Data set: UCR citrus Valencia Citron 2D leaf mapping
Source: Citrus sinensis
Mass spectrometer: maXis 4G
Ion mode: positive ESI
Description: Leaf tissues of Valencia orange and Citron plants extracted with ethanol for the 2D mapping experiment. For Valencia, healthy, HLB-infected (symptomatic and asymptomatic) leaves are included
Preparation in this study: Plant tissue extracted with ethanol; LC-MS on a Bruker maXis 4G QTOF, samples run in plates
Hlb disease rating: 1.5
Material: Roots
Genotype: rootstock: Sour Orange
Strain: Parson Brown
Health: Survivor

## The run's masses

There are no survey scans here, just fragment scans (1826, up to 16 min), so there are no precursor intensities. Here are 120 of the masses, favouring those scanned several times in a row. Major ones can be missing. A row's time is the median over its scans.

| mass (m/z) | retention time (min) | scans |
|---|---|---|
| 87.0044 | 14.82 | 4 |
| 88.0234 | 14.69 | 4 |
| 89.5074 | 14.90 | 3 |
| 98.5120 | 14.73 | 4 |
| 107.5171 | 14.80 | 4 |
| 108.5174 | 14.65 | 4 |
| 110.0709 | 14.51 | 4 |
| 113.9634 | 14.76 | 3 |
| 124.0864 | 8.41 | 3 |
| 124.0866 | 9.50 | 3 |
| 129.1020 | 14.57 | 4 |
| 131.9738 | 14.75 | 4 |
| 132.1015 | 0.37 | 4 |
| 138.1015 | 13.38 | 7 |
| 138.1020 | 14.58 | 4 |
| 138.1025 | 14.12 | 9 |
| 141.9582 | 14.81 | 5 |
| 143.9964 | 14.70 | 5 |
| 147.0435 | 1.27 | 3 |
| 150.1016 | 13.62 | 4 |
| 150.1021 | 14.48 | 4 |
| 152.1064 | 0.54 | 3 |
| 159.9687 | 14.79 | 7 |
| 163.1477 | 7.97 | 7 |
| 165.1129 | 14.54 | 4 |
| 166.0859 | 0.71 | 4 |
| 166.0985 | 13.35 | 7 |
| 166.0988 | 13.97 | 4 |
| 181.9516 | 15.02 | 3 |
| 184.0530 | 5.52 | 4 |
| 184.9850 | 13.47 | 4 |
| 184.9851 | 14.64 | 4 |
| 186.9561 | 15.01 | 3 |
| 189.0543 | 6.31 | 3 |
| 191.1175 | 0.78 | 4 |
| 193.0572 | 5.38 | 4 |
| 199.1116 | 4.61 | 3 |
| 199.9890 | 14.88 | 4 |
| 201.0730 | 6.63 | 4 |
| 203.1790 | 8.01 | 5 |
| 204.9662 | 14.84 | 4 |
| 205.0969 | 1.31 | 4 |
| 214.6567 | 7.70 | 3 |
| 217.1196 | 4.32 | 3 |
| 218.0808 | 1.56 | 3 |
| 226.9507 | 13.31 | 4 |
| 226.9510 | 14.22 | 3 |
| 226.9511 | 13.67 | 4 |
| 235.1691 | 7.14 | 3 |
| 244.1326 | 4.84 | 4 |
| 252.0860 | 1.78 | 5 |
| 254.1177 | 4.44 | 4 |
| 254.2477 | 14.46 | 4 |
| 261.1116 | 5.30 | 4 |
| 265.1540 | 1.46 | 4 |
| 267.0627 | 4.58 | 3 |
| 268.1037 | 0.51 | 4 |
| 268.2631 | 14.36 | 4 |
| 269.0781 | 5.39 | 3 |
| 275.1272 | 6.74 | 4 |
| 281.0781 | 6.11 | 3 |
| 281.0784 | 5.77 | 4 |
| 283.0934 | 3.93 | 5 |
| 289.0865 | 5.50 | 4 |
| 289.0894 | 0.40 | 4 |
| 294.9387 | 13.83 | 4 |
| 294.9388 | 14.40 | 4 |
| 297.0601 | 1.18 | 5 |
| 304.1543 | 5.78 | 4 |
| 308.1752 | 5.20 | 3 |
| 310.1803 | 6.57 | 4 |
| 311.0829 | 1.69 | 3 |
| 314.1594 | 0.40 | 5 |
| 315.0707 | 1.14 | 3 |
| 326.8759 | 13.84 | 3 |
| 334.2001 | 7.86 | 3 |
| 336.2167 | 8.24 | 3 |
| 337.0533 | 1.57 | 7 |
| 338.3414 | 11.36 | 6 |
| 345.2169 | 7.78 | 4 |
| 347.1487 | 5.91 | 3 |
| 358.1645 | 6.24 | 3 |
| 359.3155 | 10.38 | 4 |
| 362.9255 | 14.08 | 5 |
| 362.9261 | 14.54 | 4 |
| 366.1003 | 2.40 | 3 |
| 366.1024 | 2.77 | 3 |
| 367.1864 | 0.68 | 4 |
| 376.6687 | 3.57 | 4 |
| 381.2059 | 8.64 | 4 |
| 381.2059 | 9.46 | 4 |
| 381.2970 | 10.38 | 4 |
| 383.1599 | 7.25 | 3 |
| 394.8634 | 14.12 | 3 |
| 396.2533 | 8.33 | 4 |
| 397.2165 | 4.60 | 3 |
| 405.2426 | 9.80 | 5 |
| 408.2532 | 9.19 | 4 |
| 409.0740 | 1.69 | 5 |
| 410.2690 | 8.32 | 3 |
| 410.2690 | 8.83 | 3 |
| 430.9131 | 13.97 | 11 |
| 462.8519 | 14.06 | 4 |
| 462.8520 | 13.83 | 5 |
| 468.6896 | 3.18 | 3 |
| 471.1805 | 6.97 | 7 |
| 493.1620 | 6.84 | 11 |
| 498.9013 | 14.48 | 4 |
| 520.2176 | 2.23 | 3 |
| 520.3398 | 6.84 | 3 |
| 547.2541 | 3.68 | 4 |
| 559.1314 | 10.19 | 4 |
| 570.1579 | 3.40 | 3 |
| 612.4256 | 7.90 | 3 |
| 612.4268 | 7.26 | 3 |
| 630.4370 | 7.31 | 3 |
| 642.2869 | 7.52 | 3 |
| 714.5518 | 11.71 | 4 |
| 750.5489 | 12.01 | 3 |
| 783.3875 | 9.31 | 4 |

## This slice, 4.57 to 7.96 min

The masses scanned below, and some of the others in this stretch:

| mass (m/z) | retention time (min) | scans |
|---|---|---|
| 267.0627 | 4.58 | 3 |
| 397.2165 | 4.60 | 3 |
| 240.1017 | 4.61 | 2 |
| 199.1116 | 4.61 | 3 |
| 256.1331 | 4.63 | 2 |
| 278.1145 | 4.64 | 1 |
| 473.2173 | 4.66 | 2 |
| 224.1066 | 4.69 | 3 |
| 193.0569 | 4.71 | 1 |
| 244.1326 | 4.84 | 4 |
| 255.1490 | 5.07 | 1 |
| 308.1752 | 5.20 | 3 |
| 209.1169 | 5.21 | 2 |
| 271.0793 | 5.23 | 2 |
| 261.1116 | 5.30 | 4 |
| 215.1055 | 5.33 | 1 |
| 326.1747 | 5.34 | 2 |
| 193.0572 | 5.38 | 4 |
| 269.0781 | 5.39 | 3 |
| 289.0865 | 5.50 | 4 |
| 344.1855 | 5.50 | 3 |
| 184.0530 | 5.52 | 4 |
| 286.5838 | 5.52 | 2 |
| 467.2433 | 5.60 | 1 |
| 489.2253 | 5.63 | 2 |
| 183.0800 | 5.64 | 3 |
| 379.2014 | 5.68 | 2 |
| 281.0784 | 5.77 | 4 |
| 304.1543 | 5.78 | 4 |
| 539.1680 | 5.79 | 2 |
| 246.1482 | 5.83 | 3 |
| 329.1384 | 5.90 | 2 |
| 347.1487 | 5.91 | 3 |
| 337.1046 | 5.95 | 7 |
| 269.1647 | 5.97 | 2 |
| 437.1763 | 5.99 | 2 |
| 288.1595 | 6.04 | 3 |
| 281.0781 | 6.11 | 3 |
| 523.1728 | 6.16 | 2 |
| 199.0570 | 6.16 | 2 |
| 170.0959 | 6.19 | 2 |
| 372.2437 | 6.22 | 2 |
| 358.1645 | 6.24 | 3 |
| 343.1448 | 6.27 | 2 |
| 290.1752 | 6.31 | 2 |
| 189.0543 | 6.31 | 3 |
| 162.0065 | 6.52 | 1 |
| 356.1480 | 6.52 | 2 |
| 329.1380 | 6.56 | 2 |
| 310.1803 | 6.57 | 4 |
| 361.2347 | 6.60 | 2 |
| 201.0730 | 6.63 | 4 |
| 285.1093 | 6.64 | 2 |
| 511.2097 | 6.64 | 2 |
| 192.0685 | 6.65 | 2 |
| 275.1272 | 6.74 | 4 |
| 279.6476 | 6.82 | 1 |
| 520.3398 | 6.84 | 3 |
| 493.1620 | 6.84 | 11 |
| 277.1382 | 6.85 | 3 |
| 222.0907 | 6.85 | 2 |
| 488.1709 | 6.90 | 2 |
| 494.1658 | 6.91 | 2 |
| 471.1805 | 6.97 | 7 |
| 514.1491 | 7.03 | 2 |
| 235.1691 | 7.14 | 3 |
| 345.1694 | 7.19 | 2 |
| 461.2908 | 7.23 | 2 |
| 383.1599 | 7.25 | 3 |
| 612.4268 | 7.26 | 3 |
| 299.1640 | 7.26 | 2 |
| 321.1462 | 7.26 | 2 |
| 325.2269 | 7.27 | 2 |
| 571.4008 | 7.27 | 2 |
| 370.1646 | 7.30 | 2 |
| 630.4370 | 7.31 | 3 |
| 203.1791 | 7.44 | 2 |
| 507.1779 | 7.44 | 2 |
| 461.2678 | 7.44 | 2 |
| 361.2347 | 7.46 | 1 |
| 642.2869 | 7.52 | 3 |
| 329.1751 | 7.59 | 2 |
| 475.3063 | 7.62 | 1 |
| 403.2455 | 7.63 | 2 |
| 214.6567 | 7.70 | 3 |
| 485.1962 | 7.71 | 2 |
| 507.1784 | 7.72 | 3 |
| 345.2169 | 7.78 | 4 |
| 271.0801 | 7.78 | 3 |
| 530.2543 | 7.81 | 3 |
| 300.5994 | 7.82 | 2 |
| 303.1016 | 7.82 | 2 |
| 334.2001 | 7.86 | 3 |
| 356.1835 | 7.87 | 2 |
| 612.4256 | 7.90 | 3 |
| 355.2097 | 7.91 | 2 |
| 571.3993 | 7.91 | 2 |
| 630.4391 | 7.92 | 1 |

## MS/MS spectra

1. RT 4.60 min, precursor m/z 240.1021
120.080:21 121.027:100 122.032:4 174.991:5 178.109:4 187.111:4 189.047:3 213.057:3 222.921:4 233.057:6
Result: Tentative composition C15H14NO2+. A better scan would help confirm this. Estimated probability 0.76.
Peak formulas, by exact mass: 120.080 C8H10N+; 121.027 C7H5O2+
Chance of each structure for C15H13NO2 [M+H]+: n-(2-oxo-2-phenylethyl)benzamide, O=C(CNC(=O)c1ccccc1)c1ccccc1, p=5%; N-(2,6-dimethyl-4-oxocyclohexa-2,5-dien-1-ylidene)benzamide, CC1=CC(=O)C=C(C)C1=NC(=O)c1ccccc1, p=5%; none of these, p=90%

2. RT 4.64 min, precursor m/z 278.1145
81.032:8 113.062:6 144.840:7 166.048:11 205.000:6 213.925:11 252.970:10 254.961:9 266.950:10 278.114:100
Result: The ion is C16H17NNaO2+. This ion alone may not settle the call.

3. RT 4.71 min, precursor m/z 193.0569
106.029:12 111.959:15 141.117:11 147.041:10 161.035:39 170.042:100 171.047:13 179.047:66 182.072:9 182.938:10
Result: Not annotated.

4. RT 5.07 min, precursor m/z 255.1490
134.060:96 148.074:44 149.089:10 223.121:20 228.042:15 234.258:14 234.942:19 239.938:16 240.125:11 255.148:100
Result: Tentative composition C16H19N2O+.

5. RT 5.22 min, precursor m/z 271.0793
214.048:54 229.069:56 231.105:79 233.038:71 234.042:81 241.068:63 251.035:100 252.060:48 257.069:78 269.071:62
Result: Losses from the precursor: CH2O to 241.068, C2H2O to 229.069.

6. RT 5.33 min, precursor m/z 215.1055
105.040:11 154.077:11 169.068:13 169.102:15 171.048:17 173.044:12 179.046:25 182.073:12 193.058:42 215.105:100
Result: Tentative composition C14H15O2+. A better scan would help confirm this.

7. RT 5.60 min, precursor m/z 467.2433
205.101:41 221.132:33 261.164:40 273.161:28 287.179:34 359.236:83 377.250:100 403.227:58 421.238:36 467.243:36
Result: Tentative composition C28H35O6+. Estimated probability 0.55.
Peak formulas, by exact mass: 205.101 C16H13+; 221.132 C17H17+; 261.164 C20H21+; 287.179 C22H23+; 359.236 C26H31O+; 377.250 C26H33O2+ loss of C2H2O4; 403.227 C27H31O3+ loss of CH2O2 + H2O; 421.238 C27H33O4+ loss of CH2O2; 467.243 C28H35O6+ precursor

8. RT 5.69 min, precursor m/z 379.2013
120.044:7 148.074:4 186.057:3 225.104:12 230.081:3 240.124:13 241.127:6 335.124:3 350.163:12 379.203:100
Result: Tentative composition C23H27N2O3+. A better scan would help confirm this. Estimated probability 0.75.
Peak formulas, by exact mass: 120.044 C7H6NO+; 225.104 C14H13N2O+; 230.081 C13H12NO3+; 379.203 C23H27N2O3+ precursor

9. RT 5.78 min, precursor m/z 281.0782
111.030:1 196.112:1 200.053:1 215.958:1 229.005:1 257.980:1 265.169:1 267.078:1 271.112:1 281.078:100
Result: Tentative composition C15H14NaO4+. A better scan would help confirm this.

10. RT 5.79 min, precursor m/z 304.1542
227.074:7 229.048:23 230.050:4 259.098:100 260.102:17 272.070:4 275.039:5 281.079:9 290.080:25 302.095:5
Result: Tentative composition C17H22NO4+. Estimated probability 0.73.
Peak formulas, by exact mass: 259.098 C15H15O4+ loss of C2H7N

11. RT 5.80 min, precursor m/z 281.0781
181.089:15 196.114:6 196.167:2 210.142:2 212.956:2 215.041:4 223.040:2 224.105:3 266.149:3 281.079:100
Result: Tentative composition C15H14NaO4+. A better scan would help confirm this.

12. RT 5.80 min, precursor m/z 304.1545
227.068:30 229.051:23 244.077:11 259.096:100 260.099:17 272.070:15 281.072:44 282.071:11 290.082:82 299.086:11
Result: Tentative composition C17H22NO4+. A better scan would help confirm this. Some main peaks are unassigned, so the spectrum may be mixed.

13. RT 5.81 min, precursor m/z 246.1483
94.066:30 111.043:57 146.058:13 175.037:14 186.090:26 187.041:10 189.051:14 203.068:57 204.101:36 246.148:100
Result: Tentative composition C15H20NO2+. Estimated probability 0.84.
Peak formulas, by exact mass: 94.066 C6H8N+; 111.043 C6H7O2+; 146.058 C9H8NO+; 186.090 C12H12NO+ loss of C3H8O; 204.101 C12H14NO2+ loss of C3H6; 246.148 C15H20NO2+ precursor

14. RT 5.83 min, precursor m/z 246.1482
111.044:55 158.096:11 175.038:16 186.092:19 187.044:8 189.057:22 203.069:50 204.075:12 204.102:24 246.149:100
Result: Tentative composition C15H20NO2+. A better scan would help confirm this.

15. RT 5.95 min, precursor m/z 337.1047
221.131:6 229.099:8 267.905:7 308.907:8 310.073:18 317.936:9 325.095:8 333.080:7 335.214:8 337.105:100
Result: Tentative composition C18H18NaO5+. This ion alone may not settle the call.

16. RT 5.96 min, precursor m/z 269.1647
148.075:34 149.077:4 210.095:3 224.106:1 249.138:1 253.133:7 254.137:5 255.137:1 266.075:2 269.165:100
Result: [M+H]+ of C17H20N2O; best candidate, uncertain: Michler`s ketone, CN(C)c1ccc(C(=O)c2ccc(N(C)C)cc2)cc1. Estimated probability 0.56. Likely class: Benzene and substituted derivatives. A better scan would help confirm this.
Peak formulas, by exact mass: 148.075 C9H10NO+; 253.133 C16H17N2O+ loss of CH4; 269.165 C17H21N2O+ precursor
Chance of each structure for C17H20N2O [M+H]+: Michler`s ketone, CN(C)c1ccc(C(=O)c2ccc(N(C)C)cc2)cc1, p=56%; bis[3-(dimethylamino)phenyl]methanone, CN(C)c1cccc(C(=O)c2cccc(N(C)C)c2)c1, p=3%; none of these, p=41%

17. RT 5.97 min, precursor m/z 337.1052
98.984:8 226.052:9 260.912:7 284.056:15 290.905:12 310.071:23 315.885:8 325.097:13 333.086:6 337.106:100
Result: Tentative composition C18H18NaO5+. This ion alone may not settle the call.

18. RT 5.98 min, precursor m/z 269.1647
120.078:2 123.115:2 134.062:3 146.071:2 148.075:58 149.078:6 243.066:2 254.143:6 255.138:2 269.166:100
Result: [M+H]+ of C17H20N2O; a weak lead is Michler`s ketone, CN(C)c1ccc(C(=O)c2ccc(N(C)C)cc2)cc1 or something close to it. Estimated probability 0.60. Likely class: Benzene and substituted derivatives. A better scan would help confirm this.
Peak formulas, by exact mass: 148.075 C9H10NO+; 269.166 C17H21N2O+ precursor
Chance of each structure for C17H20N2O [M+H]+: Michler`s ketone, CN(C)c1ccc(C(=O)c2ccc(N(C)C)cc2)cc1, p=35%; none of these, p=65%

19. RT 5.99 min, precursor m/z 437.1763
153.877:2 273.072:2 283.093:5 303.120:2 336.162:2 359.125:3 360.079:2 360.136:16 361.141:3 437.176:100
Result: Tentative composition C30H21N4+. A better scan would help confirm this.

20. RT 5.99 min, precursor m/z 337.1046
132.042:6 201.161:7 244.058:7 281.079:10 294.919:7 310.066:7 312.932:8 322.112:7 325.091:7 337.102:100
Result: Tentative composition C18H18NaO5+. This ion alone may not settle the call.

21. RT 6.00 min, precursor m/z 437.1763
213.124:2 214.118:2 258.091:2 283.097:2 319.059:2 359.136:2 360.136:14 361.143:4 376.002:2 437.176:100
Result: Tentative composition C30H21N4+. A better scan would help confirm this. Estimated probability 0.79.
Peak formulas, by exact mass: 283.097 C18H11N4+; 361.143 C24H17N4+ loss of C6H4; 437.176 C30H21N4+ precursor

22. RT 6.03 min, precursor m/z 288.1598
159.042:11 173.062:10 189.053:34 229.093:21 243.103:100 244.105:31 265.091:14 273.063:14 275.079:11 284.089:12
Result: Tentative composition C17H22NO3+. Estimated probability 0.84.
Peak formulas, by exact mass: 189.053 C11H9O3+ loss of C6H13N; 243.103 C15H15O3+ loss of C2H7N

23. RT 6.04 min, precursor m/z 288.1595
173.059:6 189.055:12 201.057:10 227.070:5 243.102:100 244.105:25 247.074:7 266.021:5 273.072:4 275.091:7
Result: The ion is C17H22NO3+. A better scan would help confirm this. Estimated probability 0.94.
Peak formulas, by exact mass: 173.059 C11H9O2+; 189.055 C11H9O3+ loss of C6H13N; 243.102 C15H15O3+ loss of C2H7N

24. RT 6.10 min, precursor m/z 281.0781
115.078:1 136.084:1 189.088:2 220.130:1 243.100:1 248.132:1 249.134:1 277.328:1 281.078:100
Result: Tentative composition C15H14NaO4+.

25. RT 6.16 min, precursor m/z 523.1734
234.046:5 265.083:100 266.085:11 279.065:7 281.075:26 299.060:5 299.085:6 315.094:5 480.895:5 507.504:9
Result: Ranked ion formulas (unconfirmed): C20H31N2O14+, score 0.19.

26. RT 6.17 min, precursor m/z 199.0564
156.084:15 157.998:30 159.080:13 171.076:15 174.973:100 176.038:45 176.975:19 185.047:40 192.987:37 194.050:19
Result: Unknown.

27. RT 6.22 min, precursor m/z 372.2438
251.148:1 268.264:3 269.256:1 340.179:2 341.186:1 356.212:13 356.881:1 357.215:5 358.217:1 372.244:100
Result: The ion is C25H30N3+. A better scan would help confirm this. Estimated probability 0.98.
Peak formulas, by exact mass: 356.212 C24H26N3+ loss of CH4; 372.244 C25H30N3+ precursor

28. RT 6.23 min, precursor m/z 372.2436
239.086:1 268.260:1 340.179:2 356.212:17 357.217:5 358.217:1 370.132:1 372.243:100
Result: Likely Gentian violet cation, CN(C)c1ccc(C(=C2C=CC(=[N+](C)C)C=C2)c2ccc(N(C)C)cc2)cc1 (C25H30N3, [M]+). Estimated probability 0.86. Likely class: Benzene and substituted derivatives.
Peak formulas, by exact mass: 356.212 C24H26N3+ loss of CH4; 372.243 C25H30N3+ precursor
Chance of each structure: Gentian violet cation, CN(C)c1ccc(C(=C2C=CC(=[N+](C)C)C=C2)c2ccc(N(C)C)cc2)cc1 as [M]+, p=86%; methylrosaniline, CN(C)c1ccc(C(O)(c2ccc(N(C)C)cc2)c2ccc(N(C)C)cc2)cc1 as [M+H-H2O]+, p=4%; none of these, p=10%

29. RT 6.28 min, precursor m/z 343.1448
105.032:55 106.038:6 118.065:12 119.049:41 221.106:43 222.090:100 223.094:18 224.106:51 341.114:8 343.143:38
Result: Low-mass fragments fit 118.065 C8H8N+.

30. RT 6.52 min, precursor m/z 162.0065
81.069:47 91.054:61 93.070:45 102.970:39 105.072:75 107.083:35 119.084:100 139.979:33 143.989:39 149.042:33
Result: No confident match or formula.

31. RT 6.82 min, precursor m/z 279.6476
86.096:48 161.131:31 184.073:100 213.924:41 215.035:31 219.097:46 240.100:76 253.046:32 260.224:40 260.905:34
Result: No annotation.

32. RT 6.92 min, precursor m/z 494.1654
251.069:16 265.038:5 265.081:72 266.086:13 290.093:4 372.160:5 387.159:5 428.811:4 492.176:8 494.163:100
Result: Tentative composition C29H26NaO6+. What was isolated is the M+1 isotope of that ion. Estimated probability 0.57.

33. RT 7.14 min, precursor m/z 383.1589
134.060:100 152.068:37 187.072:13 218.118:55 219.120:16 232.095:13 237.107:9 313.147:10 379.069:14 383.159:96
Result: C21H23N2O5+; most likely C21H22N2O5 as [M+H]+. No structure assigned. A better scan would help confirm this. Estimated probability 0.71.
Peak formulas, by exact mass: 134.060 C8H8NO+; 187.072 C7H11N2O4+; 218.118 C13H16NO2+; 232.095 C13H14NO3+; 383.159 C21H23N2O5+ precursor

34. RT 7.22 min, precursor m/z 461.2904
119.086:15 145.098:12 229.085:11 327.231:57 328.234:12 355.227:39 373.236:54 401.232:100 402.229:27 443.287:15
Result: Tentative composition C27H41O6+. Estimated probability 0.58.
Peak formulas, by exact mass: 119.086 C9H11+; 229.085 C14H13O3+; 327.231 C22H31O2+; 355.227 C23H31O3+; 373.236 C23H33O4+ loss of C4H8O2; 401.232 C24H33O5+ loss of C3H8O

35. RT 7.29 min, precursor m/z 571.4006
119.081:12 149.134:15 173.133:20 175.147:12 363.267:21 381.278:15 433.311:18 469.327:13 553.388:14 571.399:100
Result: Tentative composition C35H55O6+. A better scan would help confirm this.

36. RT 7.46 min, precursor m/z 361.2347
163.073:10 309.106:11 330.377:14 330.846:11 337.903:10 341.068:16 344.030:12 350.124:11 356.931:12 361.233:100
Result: The ion is C20H34NaO4+. This ion alone may not settle the call.

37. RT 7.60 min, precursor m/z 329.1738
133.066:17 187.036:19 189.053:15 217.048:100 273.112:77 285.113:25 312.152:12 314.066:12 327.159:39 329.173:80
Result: C20H25O4+; most likely C20H24O4 as [M+H]+. No structure assigned. Estimated probability 0.83.
Peak formulas, by exact mass: 217.048 C12H9O4+; 273.112 C16H17O4+ loss of C4H8; 285.113 C17H17O4+ loss of C3H8; 329.173 C20H25O4+ precursor
Chance of each structure for C20H24O4 [M+H]+: CC(C)=CCc1c(O)c(CC=C(C)C)c2oc(C)cc(=O)c2c1O, p=10%; COc1c(CC=C(C)C)c(CC=C(C)C)c2ccc(=O)oc2c1O, p=4%; none of these, p=86%

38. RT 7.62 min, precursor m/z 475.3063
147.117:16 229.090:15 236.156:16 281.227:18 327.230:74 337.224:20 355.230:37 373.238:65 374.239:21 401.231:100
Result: Low-mass fragments fit 147.117 C11H15+.

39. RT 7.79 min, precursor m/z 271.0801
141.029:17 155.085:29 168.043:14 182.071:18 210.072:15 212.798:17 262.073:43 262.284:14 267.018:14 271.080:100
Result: Low-mass fragments fit 155.085 C12H11+.

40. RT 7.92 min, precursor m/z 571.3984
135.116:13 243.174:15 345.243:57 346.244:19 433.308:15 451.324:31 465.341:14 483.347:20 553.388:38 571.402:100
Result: Tentative composition C35H55O6+. Estimated probability 0.83.
Peak formulas, by exact mass: 135.116 C10H15+; 243.174 C17H23O+; 345.243 C22H33O3+; 451.324 C30H43O3+; 483.347 C31H47O4+ loss of C4H8O2; 553.388 C35H53O5+ loss of H2O; 571.402 C35H55O6+ precursor

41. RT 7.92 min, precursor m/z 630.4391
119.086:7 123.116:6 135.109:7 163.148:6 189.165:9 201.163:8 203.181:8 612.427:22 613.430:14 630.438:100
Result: Tentative composition C37H60NO7+. This ion alone may not settle the call. Estimated probability 0.57.
Peak formulas, by exact mass: 119.086 C9H11+; 123.116 C9H15+; 163.148 C12H19+; 189.165 C14H21+; 201.163 C15H21+; 612.427 C37H58NO6+ loss of H2O; 630.438 C37H60NO7+ precursor

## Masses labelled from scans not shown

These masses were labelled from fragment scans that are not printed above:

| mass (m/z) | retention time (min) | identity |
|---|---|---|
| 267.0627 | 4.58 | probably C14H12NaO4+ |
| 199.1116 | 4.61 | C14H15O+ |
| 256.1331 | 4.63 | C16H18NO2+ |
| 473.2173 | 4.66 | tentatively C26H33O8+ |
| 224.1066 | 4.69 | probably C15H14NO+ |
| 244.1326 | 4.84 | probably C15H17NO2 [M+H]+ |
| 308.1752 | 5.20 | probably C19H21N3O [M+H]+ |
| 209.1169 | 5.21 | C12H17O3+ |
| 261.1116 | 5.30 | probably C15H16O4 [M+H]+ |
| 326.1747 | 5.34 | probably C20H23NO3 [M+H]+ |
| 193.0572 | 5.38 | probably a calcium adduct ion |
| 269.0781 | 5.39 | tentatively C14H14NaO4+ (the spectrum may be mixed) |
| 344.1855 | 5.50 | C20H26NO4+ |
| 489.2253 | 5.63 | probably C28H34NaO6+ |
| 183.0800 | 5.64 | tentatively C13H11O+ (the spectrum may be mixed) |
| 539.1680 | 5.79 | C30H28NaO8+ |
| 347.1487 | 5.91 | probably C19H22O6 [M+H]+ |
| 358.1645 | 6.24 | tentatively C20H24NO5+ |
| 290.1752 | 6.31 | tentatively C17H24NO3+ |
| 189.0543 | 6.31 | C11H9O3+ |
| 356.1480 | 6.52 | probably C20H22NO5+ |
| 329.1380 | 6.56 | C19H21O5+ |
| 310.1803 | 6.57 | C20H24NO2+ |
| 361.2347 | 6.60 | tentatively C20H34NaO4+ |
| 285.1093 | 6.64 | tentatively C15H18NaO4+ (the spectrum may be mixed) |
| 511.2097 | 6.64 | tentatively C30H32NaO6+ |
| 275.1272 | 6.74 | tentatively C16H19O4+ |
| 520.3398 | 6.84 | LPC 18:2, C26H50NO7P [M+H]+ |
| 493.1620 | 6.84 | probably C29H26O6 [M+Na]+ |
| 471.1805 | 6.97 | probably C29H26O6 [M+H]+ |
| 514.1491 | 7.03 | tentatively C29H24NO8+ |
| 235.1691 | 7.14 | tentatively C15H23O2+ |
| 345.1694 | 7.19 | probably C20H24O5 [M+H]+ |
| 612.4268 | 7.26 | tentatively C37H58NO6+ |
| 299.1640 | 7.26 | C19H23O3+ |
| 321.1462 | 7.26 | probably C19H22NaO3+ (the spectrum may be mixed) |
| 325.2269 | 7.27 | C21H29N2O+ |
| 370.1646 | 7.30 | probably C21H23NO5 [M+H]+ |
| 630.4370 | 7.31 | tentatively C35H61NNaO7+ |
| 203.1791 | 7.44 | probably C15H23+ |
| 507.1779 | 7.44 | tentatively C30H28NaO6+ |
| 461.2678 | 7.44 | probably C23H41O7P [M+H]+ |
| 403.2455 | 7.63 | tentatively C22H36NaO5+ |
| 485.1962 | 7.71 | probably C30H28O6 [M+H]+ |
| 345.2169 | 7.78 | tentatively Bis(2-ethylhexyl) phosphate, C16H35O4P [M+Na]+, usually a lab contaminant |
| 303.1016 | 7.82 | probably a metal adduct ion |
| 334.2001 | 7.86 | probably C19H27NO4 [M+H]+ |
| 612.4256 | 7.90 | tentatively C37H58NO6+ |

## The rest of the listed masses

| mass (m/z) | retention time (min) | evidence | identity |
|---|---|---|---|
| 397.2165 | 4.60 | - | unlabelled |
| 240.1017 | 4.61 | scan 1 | tentatively C15H14NO2+ |
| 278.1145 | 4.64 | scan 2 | probably C16H17NNaO2+ |
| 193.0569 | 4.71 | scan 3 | unlabelled |
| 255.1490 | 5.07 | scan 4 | tentatively C16H19N2O+ |
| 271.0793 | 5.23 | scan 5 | unlabelled |
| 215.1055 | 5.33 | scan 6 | tentatively C14H15O2+ |
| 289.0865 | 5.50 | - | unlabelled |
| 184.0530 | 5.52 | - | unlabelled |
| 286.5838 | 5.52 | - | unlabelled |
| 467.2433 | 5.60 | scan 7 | tentatively C28H35O6+ |
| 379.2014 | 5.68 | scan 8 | tentatively C23H27N2O3+ |
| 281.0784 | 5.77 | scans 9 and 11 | tentatively C15H14NaO4+ |
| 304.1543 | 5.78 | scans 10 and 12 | tentatively C17H22NO4+ |
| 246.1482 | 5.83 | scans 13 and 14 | tentatively C15H20NO2+ |
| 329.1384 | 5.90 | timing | probably [M+H-H2O]+ of the molecule that gives 347.1487 (C19H22O6) |
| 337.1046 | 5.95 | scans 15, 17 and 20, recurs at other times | tentatively C18H18NaO5+ (perhaps background, or a peak's tail) |
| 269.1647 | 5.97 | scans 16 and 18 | tentatively Michler`s ketone, C17H20N2O [M+H]+, usually a lab contaminant |
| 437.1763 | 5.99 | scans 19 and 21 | tentatively C30H21N4+ |
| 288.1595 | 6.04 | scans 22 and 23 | tentatively C17H22NO3+ |
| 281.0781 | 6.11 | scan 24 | tentatively C15H14NaO4+ |
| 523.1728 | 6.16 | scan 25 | unlabelled |
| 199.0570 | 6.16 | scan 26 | unlabelled |
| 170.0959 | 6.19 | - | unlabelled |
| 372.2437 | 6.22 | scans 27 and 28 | likely Gentian violet cation, C25H30N3 [M]+, usually a lab contaminant |
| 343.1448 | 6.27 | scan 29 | unlabelled |
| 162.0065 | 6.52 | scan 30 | unlabelled |
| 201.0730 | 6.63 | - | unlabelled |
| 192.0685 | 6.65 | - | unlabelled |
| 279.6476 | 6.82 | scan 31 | unlabelled |
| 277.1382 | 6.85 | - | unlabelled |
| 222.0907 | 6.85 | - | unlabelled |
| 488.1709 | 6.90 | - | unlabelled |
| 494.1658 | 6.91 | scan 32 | perhaps an isotope peak of C29H26NaO6+ |
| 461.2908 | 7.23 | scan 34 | tentatively C27H41O6+ |
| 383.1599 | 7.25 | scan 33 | probably C21H22N2O5 [M+H]+ |
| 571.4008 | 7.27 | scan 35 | tentatively C35H55O6+ |
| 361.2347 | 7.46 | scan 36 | probably C20H34NaO4+ |
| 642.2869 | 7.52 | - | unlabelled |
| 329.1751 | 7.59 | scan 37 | probably C20H24O4 [M+H]+ |
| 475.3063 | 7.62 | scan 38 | unlabelled |
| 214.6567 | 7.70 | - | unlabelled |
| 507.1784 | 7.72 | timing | probably [M+Na]+ of the molecule that gives 485.1962 (C30H28O6) |
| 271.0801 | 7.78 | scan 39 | unlabelled |
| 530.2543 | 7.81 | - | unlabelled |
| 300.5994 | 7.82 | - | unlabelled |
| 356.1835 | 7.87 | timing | probably [M+Na]+ of the molecule that gives 334.2001 (C19H27NO4) |
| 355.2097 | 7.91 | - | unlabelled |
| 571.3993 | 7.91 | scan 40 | tentatively C35H55O6+ |
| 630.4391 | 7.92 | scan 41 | tentatively C37H60NO7+ |

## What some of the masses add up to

- At 5.91 min, 2 masses probably come from one molecule, C19H22O6: 347.1487 [M+H]+ and 329.1384 [M+H-H2O]+.
- At 7.71 min, 2 masses probably come from one molecule, C30H28O6: 485.1962 [M+H]+ and 507.1784 [M+Na]+.
- At 7.86 min, 2 masses probably come from one molecule, C19H27NO4: 334.2001 [M+H]+ and 356.1835 [M+Na]+.